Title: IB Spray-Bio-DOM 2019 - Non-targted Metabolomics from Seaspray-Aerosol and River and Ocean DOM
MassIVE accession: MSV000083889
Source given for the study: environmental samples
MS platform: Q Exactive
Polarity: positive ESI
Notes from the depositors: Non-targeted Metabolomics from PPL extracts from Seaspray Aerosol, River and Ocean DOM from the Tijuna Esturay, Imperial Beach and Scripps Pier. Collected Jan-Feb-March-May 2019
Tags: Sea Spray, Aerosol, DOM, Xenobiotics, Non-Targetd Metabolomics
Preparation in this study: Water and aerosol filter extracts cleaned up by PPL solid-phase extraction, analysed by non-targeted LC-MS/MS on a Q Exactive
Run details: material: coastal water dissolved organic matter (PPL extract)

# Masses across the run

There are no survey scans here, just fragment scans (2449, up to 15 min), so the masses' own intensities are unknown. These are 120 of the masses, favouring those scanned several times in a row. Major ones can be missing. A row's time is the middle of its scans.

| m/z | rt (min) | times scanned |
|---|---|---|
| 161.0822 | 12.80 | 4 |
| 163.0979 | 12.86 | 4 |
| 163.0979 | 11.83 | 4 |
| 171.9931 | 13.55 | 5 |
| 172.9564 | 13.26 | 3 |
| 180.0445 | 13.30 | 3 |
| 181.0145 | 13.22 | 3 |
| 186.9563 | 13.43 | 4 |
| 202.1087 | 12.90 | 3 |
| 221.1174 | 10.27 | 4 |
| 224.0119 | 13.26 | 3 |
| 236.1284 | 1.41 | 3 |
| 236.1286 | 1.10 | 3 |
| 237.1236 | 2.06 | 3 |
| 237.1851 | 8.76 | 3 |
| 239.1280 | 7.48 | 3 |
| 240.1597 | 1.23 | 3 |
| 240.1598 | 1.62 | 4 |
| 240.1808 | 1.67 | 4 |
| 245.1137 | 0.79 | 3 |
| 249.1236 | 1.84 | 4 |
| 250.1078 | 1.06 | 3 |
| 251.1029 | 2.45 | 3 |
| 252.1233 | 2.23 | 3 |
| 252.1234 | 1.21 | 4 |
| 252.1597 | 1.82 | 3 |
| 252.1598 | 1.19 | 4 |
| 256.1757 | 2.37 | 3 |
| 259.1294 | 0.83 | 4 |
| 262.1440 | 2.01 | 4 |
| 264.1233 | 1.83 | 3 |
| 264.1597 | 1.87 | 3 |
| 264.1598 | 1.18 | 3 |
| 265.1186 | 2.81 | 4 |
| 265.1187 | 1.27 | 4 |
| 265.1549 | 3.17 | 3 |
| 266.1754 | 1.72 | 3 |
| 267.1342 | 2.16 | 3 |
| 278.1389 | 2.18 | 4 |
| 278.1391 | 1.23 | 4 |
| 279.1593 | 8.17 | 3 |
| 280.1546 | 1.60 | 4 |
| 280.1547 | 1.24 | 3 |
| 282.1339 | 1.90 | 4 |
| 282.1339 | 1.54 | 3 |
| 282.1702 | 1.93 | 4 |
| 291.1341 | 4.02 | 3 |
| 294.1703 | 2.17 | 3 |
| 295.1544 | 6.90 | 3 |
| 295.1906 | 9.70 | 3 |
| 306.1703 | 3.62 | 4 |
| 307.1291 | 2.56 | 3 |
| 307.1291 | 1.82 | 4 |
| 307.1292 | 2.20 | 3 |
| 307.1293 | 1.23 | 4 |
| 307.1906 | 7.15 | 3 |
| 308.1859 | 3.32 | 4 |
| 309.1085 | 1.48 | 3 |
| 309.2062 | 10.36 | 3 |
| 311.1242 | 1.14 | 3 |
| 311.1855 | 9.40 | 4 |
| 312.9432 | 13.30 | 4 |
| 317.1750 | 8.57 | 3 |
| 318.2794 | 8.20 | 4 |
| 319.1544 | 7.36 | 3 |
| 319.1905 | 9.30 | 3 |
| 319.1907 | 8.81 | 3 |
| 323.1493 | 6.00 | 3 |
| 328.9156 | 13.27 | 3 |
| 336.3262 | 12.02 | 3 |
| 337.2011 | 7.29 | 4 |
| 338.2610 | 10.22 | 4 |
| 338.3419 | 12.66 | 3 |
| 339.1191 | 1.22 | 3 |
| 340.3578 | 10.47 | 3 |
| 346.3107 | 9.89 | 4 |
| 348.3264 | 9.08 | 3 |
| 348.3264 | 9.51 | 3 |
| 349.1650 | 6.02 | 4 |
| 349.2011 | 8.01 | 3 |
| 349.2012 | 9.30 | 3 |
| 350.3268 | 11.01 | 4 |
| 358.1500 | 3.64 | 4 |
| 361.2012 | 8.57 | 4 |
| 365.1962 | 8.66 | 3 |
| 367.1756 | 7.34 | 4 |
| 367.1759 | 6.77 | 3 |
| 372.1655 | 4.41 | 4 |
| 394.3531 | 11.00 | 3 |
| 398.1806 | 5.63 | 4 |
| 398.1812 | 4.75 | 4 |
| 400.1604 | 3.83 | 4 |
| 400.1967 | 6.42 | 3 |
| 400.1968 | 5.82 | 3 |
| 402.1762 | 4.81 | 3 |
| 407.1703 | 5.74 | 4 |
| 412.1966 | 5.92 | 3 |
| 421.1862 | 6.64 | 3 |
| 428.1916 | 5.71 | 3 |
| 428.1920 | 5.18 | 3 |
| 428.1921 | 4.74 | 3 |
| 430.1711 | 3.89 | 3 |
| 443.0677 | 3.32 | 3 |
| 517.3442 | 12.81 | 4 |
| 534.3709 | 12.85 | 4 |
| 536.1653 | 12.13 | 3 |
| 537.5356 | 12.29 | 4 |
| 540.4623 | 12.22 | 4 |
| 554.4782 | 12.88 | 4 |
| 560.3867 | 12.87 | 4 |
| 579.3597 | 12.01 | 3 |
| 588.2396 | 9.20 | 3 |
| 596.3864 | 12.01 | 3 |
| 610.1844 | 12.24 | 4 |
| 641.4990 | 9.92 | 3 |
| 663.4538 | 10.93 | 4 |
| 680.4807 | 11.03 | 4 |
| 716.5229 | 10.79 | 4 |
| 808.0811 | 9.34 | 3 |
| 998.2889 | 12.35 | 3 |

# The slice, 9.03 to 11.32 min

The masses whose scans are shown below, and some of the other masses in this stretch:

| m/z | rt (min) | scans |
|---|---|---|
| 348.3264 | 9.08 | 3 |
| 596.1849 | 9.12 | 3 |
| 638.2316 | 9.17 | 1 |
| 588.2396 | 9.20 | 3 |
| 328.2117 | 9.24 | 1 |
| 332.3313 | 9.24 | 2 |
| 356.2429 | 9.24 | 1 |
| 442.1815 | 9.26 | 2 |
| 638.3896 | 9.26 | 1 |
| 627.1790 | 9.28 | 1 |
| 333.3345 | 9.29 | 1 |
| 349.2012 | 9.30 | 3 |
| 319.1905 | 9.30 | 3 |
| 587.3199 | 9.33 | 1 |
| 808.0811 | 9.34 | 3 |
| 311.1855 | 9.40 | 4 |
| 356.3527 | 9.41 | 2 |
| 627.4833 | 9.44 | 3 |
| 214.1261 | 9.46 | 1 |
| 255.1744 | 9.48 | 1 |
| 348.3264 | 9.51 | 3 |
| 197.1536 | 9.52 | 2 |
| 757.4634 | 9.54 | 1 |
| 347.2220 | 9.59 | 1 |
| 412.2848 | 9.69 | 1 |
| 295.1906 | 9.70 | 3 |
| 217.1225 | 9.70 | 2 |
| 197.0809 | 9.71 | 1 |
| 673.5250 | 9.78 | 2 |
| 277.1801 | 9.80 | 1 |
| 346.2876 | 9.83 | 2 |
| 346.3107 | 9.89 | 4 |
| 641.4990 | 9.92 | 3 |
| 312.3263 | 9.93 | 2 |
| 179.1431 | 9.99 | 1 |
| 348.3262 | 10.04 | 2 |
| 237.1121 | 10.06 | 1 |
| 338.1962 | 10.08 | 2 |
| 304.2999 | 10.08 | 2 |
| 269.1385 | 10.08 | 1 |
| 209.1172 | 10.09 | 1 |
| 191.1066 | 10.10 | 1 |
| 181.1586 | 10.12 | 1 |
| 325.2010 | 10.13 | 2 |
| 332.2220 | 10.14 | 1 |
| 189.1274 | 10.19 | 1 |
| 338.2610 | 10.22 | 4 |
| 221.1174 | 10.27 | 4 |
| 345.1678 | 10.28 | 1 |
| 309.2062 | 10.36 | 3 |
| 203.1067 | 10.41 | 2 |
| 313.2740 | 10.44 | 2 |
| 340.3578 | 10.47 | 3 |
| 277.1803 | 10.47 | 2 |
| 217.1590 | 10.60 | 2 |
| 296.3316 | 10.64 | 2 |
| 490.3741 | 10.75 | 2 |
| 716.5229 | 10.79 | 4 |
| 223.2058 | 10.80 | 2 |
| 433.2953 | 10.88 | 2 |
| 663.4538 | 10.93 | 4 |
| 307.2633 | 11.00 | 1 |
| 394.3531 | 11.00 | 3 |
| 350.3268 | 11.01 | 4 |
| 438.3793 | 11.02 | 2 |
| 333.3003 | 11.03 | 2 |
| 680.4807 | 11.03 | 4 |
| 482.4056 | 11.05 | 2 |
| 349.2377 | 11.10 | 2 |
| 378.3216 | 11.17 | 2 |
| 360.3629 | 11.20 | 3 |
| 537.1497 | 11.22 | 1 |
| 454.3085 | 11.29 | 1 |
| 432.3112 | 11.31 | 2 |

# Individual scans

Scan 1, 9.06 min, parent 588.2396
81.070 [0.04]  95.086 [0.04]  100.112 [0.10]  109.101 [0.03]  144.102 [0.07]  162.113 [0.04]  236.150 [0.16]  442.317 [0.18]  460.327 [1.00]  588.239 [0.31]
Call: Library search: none. No formula scored well. Small ions: 144.102 C7H14NO2+, 100.112 C6H14N+.

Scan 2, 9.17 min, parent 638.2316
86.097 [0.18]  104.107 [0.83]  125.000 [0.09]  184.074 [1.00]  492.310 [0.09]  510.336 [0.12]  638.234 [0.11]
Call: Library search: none. No formula scored well. Small ions: 104.107 C5H14NO+, 86.097 C5H12N+. Possible markers: 104.107 (choline).

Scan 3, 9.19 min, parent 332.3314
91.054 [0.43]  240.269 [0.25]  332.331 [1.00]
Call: [M]+ of C23H42N: Benzyl-dimethyl-tetradecylammonium, CCCCCCCCCCCCCC[N+](C)(C)Cc1ccccc1, or an isomer much like it. Class: Benzene and substituted derivatives.
Peaks: 332.331: C23H42N+ precursor; 240.269: C16H34N+ (C7H8 lost); 91.054: C7H7+

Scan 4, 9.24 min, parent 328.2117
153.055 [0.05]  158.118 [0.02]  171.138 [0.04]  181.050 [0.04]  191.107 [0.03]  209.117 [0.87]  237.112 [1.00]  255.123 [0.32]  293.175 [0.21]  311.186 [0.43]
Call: Likely formula C17H26O5 ([M+NH4]+, ion C17H30NO5+).
Peaks: 311.186: C17H27O5+ (NH3 lost); 293.175: C17H25O4+ (H2O + NH3 lost); 255.123: C13H19O5+ (C4H11N lost); 209.117: C12H17O3+; 153.055: C8H9O3+

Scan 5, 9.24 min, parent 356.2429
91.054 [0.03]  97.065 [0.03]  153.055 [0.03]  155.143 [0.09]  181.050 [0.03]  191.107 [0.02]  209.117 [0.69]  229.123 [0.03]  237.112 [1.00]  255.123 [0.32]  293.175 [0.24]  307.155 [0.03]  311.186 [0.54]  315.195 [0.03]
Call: Likely formula C19H30O5 ([M+NH4]+, ion C19H34NO5+).
Peaks: 311.186: C17H27O5+ (C2H7N lost); 293.175: C17H25O4+; 255.123: C13H19O5+; 209.117: C12H17O3+; 155.143: C10H19O+

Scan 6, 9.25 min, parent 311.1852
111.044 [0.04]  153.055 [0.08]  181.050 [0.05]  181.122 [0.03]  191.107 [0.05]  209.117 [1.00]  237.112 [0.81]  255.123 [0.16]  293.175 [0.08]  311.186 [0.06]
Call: Tentative composition C17H27O5+.
Peaks: 311.186: C17H27O5+ precursor; 293.175: C17H25O4+ (H2O lost); 255.123: C13H19O5+ (C4H8 lost); 237.112: C13H17O4+ (C4H10O lost); 209.117: C12H17O3+; 191.107: C12H15O2+; 181.050: C9H9O4+; 153.055: C8H9O3+; 111.044: C6H7O2+

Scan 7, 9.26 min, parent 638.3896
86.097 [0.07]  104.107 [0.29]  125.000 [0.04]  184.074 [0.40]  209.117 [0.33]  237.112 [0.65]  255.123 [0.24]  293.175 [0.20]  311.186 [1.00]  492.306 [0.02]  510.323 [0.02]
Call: Appears at about the same time as scan 4, and the two masses fit one molecule, C17H26O5, as [M+NH4]+ there and [2M+NH4]+ here. Without that clue: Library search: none. Formula candidates: C34H56NO10+, score 0.64. If C34H56NO10+: peaks explained: 311.186 C17H27O5+, 293.175 C17H25O4+, 255.123 C13H19O5+, 237.112 C13H17O4+, 209.117 C12H17O3+.

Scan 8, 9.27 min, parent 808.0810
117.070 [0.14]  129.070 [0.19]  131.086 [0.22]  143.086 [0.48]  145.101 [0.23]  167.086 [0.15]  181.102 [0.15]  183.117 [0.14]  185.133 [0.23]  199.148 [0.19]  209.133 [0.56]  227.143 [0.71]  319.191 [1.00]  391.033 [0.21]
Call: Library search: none. No formula scored well. Small ions: 145.101 C11H13+, 143.086 C11H11+, 131.086 C10H11+, 129.070 C10H9+, 117.070 C9H9+.

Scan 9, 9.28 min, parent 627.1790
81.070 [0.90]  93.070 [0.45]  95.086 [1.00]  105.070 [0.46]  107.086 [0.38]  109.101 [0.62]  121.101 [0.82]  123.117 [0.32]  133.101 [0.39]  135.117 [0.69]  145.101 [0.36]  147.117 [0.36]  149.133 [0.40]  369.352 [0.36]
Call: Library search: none. Formula candidates: C24H35O19+, score 0.25. Small ions: 149.133 C11H17+, 147.117 C11H15+, 145.101 C11H13+, 135.117 C10H15+, 133.101 C10H13+, 123.117 C9H15+, 121.101 C9H13+, 109.101 C8H13+, 107.086 C8H11+, 105.070 C8H9+, 95.086 C7H11+, 93.070 C7H9+, 81.070 C6H9+.

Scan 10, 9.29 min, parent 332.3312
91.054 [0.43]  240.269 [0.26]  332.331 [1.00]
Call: [M]+ of C23H42N: Benzyl-dimethyl-tetradecylammonium, CCCCCCCCCCCCCC[N+](C)(C)Cc1ccccc1, or an isomer much like it. Class: Benzene and substituted derivatives.
Peaks: 332.331: C23H42N+ precursor; 240.269: C16H34N+ (C7H8 lost); 91.054: C7H7+

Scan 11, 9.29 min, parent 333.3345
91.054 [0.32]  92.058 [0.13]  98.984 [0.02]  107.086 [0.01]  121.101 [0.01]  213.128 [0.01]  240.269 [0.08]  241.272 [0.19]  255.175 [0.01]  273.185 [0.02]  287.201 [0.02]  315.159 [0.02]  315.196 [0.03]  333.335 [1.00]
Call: Tentatively Benzyl-dimethyl-tetradecylammonium, CCCCCCCCCCCCCC[N+](C)(C)Cc1ccccc1 or a related isomer (C23H42N, [M]+). Class: Benzene and substituted derivatives. What was isolated is the M+1 isotope of that ion.

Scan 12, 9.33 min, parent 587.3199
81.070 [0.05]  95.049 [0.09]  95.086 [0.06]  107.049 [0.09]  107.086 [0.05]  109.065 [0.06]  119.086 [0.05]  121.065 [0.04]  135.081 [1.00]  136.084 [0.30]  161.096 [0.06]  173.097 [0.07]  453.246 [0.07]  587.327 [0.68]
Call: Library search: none. No formula scored well. Small ions: 135.081 C9H11O+, 109.065 C7H9O+, 107.086 C8H11+, 107.049 C7H7O+, 95.086 C7H11+, 95.049 C6H7O+, 81.070 C6H9+.

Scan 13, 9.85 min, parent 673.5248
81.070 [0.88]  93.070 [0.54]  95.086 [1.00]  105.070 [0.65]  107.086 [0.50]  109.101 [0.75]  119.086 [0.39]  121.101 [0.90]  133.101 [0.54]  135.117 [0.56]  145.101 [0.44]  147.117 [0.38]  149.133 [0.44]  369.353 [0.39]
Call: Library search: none. Formula candidates: C38H73O9+, score 0.84. The first would be C38H72O9 as [M+H]+. If C38H73O9+: fragment formulas: 369.353 C27H45+, 149.133 C11H17+, 147.117 C11H15+, 145.101 C11H13+, 135.117 C10H15+, 133.101 C10H13+, 121.101 C9H13+, 119.086 C9H11+, 109.101 C8H13+, 107.086 C8H11+, 105.070 C8H9+, 95.086 C7H11+, 93.070 C7H9+, 81.070 C6H9+.

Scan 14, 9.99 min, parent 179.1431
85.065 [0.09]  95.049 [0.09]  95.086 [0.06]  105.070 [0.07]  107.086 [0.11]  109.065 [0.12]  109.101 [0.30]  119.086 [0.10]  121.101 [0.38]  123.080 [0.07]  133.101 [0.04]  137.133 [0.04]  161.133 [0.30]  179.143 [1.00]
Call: Ion formula C12H19O+; adduct and structure open.
Peaks: 179.143: C12H19O+ precursor; 161.133: C12H17+ (H2O lost); 137.133: C10H17+ (C2H2O lost); 133.101: C10H13+ (C2H6O lost); 123.080: C8H11O+ (C4H8 lost); 121.101: C9H13+ (C3H6O lost); 119.086: C9H11+ (C3H8O lost); 109.101: C8H13+ (C4H6O lost); 109.065: C7H9O+ (C5H10 lost); 107.086: C8H11+ (C4H8O lost); 105.070: C8H9+ (C4H10O lost); 95.086: C7H11+ (C5H8O lost); 95.049: C6H7O+ (C6H12 lost); 85.065: C5H9O+ (C7H10 lost)

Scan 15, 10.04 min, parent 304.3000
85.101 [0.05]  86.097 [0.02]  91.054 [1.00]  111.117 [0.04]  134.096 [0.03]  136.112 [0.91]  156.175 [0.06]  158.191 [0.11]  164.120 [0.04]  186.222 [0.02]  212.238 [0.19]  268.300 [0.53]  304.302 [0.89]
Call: Ion formula C21H38N+; adduct and structure open. Class: Benzene and substituted derivatives.
Peaks: 304.302: C21H38N+ precursor; 212.238: C14H30N+ (C7H8 lost); 158.191: C10H24N+; 156.175: C10H22N+; 136.112: C9H14N+; 111.117: C8H15+; 91.054: C7H7+; 85.101: C6H13+

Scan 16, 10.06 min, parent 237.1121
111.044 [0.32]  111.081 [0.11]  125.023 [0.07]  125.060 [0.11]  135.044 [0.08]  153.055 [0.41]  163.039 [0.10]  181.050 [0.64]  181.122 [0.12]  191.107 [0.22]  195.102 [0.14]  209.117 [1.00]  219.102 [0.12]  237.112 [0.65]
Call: Ion formula C13H17O4+; adduct and structure open.
Peaks: 237.112: C13H17O4+ precursor; 219.102: C13H15O3+ (H2O lost); 209.117: C12H17O3+ (CO lost); 195.102: C11H15O3+ (C2H2O lost); 191.107: C12H15O2+ (CH2O2 lost); 181.122: C11H17O2+ (C2O2 lost); 181.050: C9H9O4+ (C4H8 lost); 163.039: C9H7O3+ (C4H10O lost); 153.055: C8H9O3+ (C5H8O lost); 135.044: C8H7O2+; 125.060: C7H9O2+; 125.023: C6H5O3+; 111.081: C7H11O+; 111.044: C6H7O2+

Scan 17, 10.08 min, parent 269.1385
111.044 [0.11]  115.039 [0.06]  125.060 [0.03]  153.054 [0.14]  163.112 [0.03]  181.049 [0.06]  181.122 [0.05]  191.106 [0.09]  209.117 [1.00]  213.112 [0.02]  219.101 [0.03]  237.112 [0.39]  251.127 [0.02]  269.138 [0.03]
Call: Ion formula C14H21O5+; adduct and structure open.
Peaks: 269.138: C14H21O5+ precursor; 237.112: C13H17O4+ (CH4O lost); 209.117: C12H17O3+ (C2H4O2 lost); 191.106: C12H15O2+ (C2H6O3 lost); 181.122: C11H17O2+ (C3H4O3 lost); 181.049: C9H9O4+ (C5H12O lost); 153.054: C8H9O3+; 115.039: C5H7O3+; 111.044: C6H7O2+

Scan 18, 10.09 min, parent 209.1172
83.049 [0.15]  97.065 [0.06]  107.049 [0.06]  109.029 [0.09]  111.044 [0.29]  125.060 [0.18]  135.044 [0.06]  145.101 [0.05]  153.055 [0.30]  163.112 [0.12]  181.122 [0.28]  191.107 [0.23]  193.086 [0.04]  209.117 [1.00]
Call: Ion formula C12H17O3+; adduct and structure open.
Peaks: 209.117: C12H17O3+ precursor; 193.086: C11H13O3+ (CH4 lost); 191.107: C12H15O2+ (H2O lost); 181.122: C11H17O2+ (CO lost); 163.112: C11H15O+ (CH2O2 lost); 153.055: C8H9O3+ (C4H8 lost); 145.101: C11H13+ (CH2O2 + H2O lost); 135.044: C8H7O2+ (C4H10O lost); 125.060: C7H9O2+ (C5H8O lost); 111.044: C6H7O2+ (C6H10O lost); 109.029: C6H5O2+; 107.049: C7H7O+; 97.065: C6H9O+; 83.049: C5H7O+

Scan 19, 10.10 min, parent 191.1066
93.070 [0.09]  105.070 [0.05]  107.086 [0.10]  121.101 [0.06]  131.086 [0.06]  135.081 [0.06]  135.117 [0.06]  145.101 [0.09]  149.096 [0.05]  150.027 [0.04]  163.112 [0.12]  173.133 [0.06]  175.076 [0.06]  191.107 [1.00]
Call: Ion formula C12H15O2+; adduct and structure open.
Peaks: 191.107: C12H15O2+ precursor; 175.076: C11H11O2+ (CH4 lost); 163.112: C11H15O+ (CO lost); 149.096: C10H13O+ (C2H2O lost); 145.101: C11H13+ (CH2O2 lost); 135.117: C10H15+ (C2O2 lost); 135.081: C9H11O+ (C3H4O lost); 131.086: C10H11+ (C2H4O2 lost); 121.101: C9H13+ (C3H2O2 lost); 107.086: C8H11+ (C4H4O2 lost); 105.070: C8H9+ (C4H6O2 lost); 93.070: C7H9+ (C5H6O2 lost)

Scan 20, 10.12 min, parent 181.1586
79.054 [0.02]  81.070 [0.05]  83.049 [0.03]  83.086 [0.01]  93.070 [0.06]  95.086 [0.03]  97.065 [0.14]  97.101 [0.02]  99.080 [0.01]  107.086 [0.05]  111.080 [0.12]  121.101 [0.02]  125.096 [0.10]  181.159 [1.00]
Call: Ion formula C12H21O+; adduct and structure open.
Peaks: 181.159: C12H21O+ precursor; 125.096: C8H13O+ (C4H8 lost); 121.101: C9H13+ (C3H8O lost); 111.080: C7H11O+ (C5H10 lost); 107.086: C8H11+ (C4H10O lost); 99.080: C6H11O+ (C6H10 lost); 97.101: C7H13+ (C5H8O lost); 97.065: C6H9O+ (C6H12 lost); 95.086: C7H11+ (C5H10O lost); 93.070: C7H9+ (C5H12O lost); 83.086: C6H11+ (C6H10O lost); 83.049: C5H7O+ (C7H14 lost); 81.070: C6H9+; 79.054: C6H7+

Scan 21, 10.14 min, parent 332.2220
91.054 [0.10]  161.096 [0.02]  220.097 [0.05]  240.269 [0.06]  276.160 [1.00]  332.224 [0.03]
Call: Tentative composition C20H30NO3+.
Peaks: 332.224: C20H30NO3+ precursor; 276.160: C16H22NO3+ (C4H8 lost); 220.097: C12H14NO3+; 91.054: C7H7+

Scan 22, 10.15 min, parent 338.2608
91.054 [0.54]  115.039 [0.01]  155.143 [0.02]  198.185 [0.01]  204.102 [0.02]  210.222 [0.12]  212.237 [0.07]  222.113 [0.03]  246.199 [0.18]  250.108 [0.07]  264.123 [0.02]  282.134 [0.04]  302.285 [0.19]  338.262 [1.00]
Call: Ion formula C21H37ClN+; adduct and structure open. Class: Benzene and substituted derivatives.
Peaks: 338.262: C21H37ClN+ precursor; 302.285: C21H36N+ (HCl lost); 246.199: C14H29ClN+ (C7H8 lost); 212.237: C14H30N+; 210.222: C14H28N+; 91.054: C7H7+

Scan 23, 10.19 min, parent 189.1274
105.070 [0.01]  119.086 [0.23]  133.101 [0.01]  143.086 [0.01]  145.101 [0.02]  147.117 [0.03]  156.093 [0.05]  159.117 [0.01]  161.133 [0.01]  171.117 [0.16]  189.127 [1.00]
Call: Likely formula C13H16O ([M+H]+, ion C13H17O+).
Peaks: 189.127: C13H17O+ precursor; 171.117: C13H15+ (H2O lost); 161.133: C12H17+ (CO lost); 159.117: C12H15+ (CH2O lost); 156.093: C12H12+•; 147.117: C11H15+ (C2H2O lost); 145.101: C11H13+ (C2H4O lost); 133.101: C10H13+ (C3H4O lost); 119.086: C9H11+ (C4H6O lost)

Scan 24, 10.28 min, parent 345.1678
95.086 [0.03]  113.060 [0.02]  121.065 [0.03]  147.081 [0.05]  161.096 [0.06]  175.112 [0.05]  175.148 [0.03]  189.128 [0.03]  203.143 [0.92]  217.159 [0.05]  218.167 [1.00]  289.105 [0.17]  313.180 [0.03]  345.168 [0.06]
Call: Likely formula C18H26O5 ([M+Na]+, ion C18H26NaO5+). This scan alone may not settle the call.
Peaks: 345.168: C18H26NaO5+ precursor; 289.105: C14H18NaO5+ (C4H8 lost); 218.167: C15H22O+•; 217.159: C15H21O+; 203.143: C14H19O+; 175.112: C12H15O+; 161.096: C11H13O+; 147.081: C10H11O+

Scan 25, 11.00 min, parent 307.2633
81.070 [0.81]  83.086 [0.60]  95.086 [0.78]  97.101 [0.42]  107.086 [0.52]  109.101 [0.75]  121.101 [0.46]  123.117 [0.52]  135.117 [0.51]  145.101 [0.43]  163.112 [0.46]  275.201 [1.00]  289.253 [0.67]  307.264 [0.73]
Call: Ion formula C20H35O2+; adduct and structure open.
Peaks: 307.264: C20H35O2+ precursor; 289.253: C20H33O+ (H2O lost); 163.112: C11H15O+; 145.101: C11H13+; 135.117: C10H15+; 123.117: C9H15+; 121.101: C9H13+; 109.101: C8H13+; 107.086: C8H11+; 97.101: C7H13+; 95.086: C7H11+; 83.086: C6H11+; 81.070: C6H9+

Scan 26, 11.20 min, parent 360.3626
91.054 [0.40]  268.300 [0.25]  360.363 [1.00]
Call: [M]+ of C25H46N: Cetalkonium, CCCCCCCCCCCCCCCC[N+](C)(C)Cc1ccccc1, or an isomer much like it. Class: Benzene and substituted derivatives.
Peaks: 360.363: C25H46N+ precursor; 268.300: C18H38N+ (C7H8 lost); 91.054: C7H7+

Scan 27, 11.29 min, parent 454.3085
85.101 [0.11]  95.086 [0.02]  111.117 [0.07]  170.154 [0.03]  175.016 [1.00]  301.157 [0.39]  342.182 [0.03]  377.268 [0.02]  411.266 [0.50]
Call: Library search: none. Formula candidates: C25H45NO4P+, score 0.26. Small ions: 111.117 C8H15+, 85.101 C6H13+.

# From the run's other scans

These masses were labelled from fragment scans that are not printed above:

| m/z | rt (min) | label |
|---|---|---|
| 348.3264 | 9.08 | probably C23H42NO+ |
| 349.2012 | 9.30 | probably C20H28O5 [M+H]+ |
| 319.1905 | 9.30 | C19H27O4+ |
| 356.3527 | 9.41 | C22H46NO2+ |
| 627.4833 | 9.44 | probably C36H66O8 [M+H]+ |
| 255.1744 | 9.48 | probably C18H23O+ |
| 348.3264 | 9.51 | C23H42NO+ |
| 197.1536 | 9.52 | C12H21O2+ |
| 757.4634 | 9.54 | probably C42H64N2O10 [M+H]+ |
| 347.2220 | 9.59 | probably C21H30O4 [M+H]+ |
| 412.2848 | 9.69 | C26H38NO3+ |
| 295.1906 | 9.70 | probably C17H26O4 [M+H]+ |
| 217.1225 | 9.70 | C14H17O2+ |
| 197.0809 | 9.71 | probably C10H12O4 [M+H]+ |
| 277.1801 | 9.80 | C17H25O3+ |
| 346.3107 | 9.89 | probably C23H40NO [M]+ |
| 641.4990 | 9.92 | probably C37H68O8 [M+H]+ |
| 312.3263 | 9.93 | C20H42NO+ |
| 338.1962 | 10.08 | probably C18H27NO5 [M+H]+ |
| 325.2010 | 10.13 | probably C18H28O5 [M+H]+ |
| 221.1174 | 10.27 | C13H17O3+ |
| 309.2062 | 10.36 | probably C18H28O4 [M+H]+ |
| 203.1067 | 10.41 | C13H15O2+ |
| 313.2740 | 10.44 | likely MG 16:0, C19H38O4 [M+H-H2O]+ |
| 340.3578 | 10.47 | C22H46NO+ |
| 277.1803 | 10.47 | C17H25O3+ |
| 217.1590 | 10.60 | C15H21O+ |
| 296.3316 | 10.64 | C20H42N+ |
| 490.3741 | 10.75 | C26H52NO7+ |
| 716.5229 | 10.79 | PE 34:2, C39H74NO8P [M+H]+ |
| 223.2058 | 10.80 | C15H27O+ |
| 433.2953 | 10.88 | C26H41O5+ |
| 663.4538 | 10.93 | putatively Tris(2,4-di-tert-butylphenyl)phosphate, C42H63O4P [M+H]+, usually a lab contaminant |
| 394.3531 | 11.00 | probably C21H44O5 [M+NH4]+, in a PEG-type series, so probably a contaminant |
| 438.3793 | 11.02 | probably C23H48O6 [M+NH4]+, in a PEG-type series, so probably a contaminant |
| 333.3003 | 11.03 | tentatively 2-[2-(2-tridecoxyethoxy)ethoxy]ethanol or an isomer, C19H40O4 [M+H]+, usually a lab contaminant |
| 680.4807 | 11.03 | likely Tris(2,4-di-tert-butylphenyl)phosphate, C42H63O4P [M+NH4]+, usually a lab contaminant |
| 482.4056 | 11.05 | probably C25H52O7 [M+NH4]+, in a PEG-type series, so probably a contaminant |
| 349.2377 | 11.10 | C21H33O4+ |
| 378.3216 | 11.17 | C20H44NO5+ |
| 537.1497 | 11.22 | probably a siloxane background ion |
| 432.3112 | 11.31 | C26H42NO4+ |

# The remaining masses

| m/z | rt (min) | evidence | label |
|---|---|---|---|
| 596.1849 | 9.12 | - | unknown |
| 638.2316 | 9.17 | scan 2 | unknown |
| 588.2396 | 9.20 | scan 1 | unknown |
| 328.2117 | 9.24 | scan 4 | probably C17H26O5 [M+NH4]+ |
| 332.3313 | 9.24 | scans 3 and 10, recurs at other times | Benzyl-dimethyl-tetradecylammonium or an isomer, C23H42N [M]+, usually a lab contaminant (perhaps background, or a peak's tail) |
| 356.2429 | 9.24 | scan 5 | probably C19H30O5 [M+NH4]+ |
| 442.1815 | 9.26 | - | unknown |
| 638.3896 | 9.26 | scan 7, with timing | probably [2M+NH4]+ of the molecule that gives 328.2117 (C17H26O5) |
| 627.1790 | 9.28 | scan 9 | unknown |
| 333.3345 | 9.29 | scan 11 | perhaps an isotope peak of C23H42N+ |
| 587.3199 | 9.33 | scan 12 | unknown |
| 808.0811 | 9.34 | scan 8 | unknown |
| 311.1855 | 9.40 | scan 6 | tentatively C17H27O5+ |
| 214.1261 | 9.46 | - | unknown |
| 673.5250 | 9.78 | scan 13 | unknown |
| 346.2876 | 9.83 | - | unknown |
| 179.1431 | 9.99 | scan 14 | C12H19O+ |
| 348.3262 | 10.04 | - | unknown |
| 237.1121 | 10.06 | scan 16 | C13H17O4+ |
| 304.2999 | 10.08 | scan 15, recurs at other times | C21H38N+ (perhaps background, or a peak's tail) |
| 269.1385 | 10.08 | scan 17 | C14H21O5+ |
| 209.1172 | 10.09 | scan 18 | C12H17O3+ |
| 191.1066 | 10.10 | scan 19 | C12H15O2+ |
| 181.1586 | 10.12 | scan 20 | C12H21O+ |
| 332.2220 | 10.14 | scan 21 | tentatively C20H30NO3+ |
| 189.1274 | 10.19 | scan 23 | probably C13H16O [M+H]+ |
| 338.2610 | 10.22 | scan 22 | C21H37ClN+ |
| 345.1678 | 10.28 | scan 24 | probably C18H26O5 [M+Na]+ |
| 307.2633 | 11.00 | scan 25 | C20H35O2+ |
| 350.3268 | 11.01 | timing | probably [M+NH4]+ of the molecule that gives 333.3003 (tentatively 2-[2-(2-tridecoxyethoxy)ethoxy]ethanol or an isomer), usually a lab contaminant |
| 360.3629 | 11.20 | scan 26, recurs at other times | Cetalkonium or an isomer, C25H46N [M]+, usually a lab contaminant (perhaps background, or a peak's tail) |
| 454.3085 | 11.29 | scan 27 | unknown |

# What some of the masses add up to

- At 9.24 min, 2 masses probably come from one molecule, C17H26O5: 328.2117 [M+NH4]+ and 638.3896 [2M+NH4]+.
- At 11.03 min, 2 masses probably come from one molecule, tentatively 2-[2-(2-tridecoxyethoxy)ethoxy]ethanol or an isomer (C19H40O4), usually a lab contaminant: 333.3003 [M+H]+ and 350.3268 [M+NH4]+.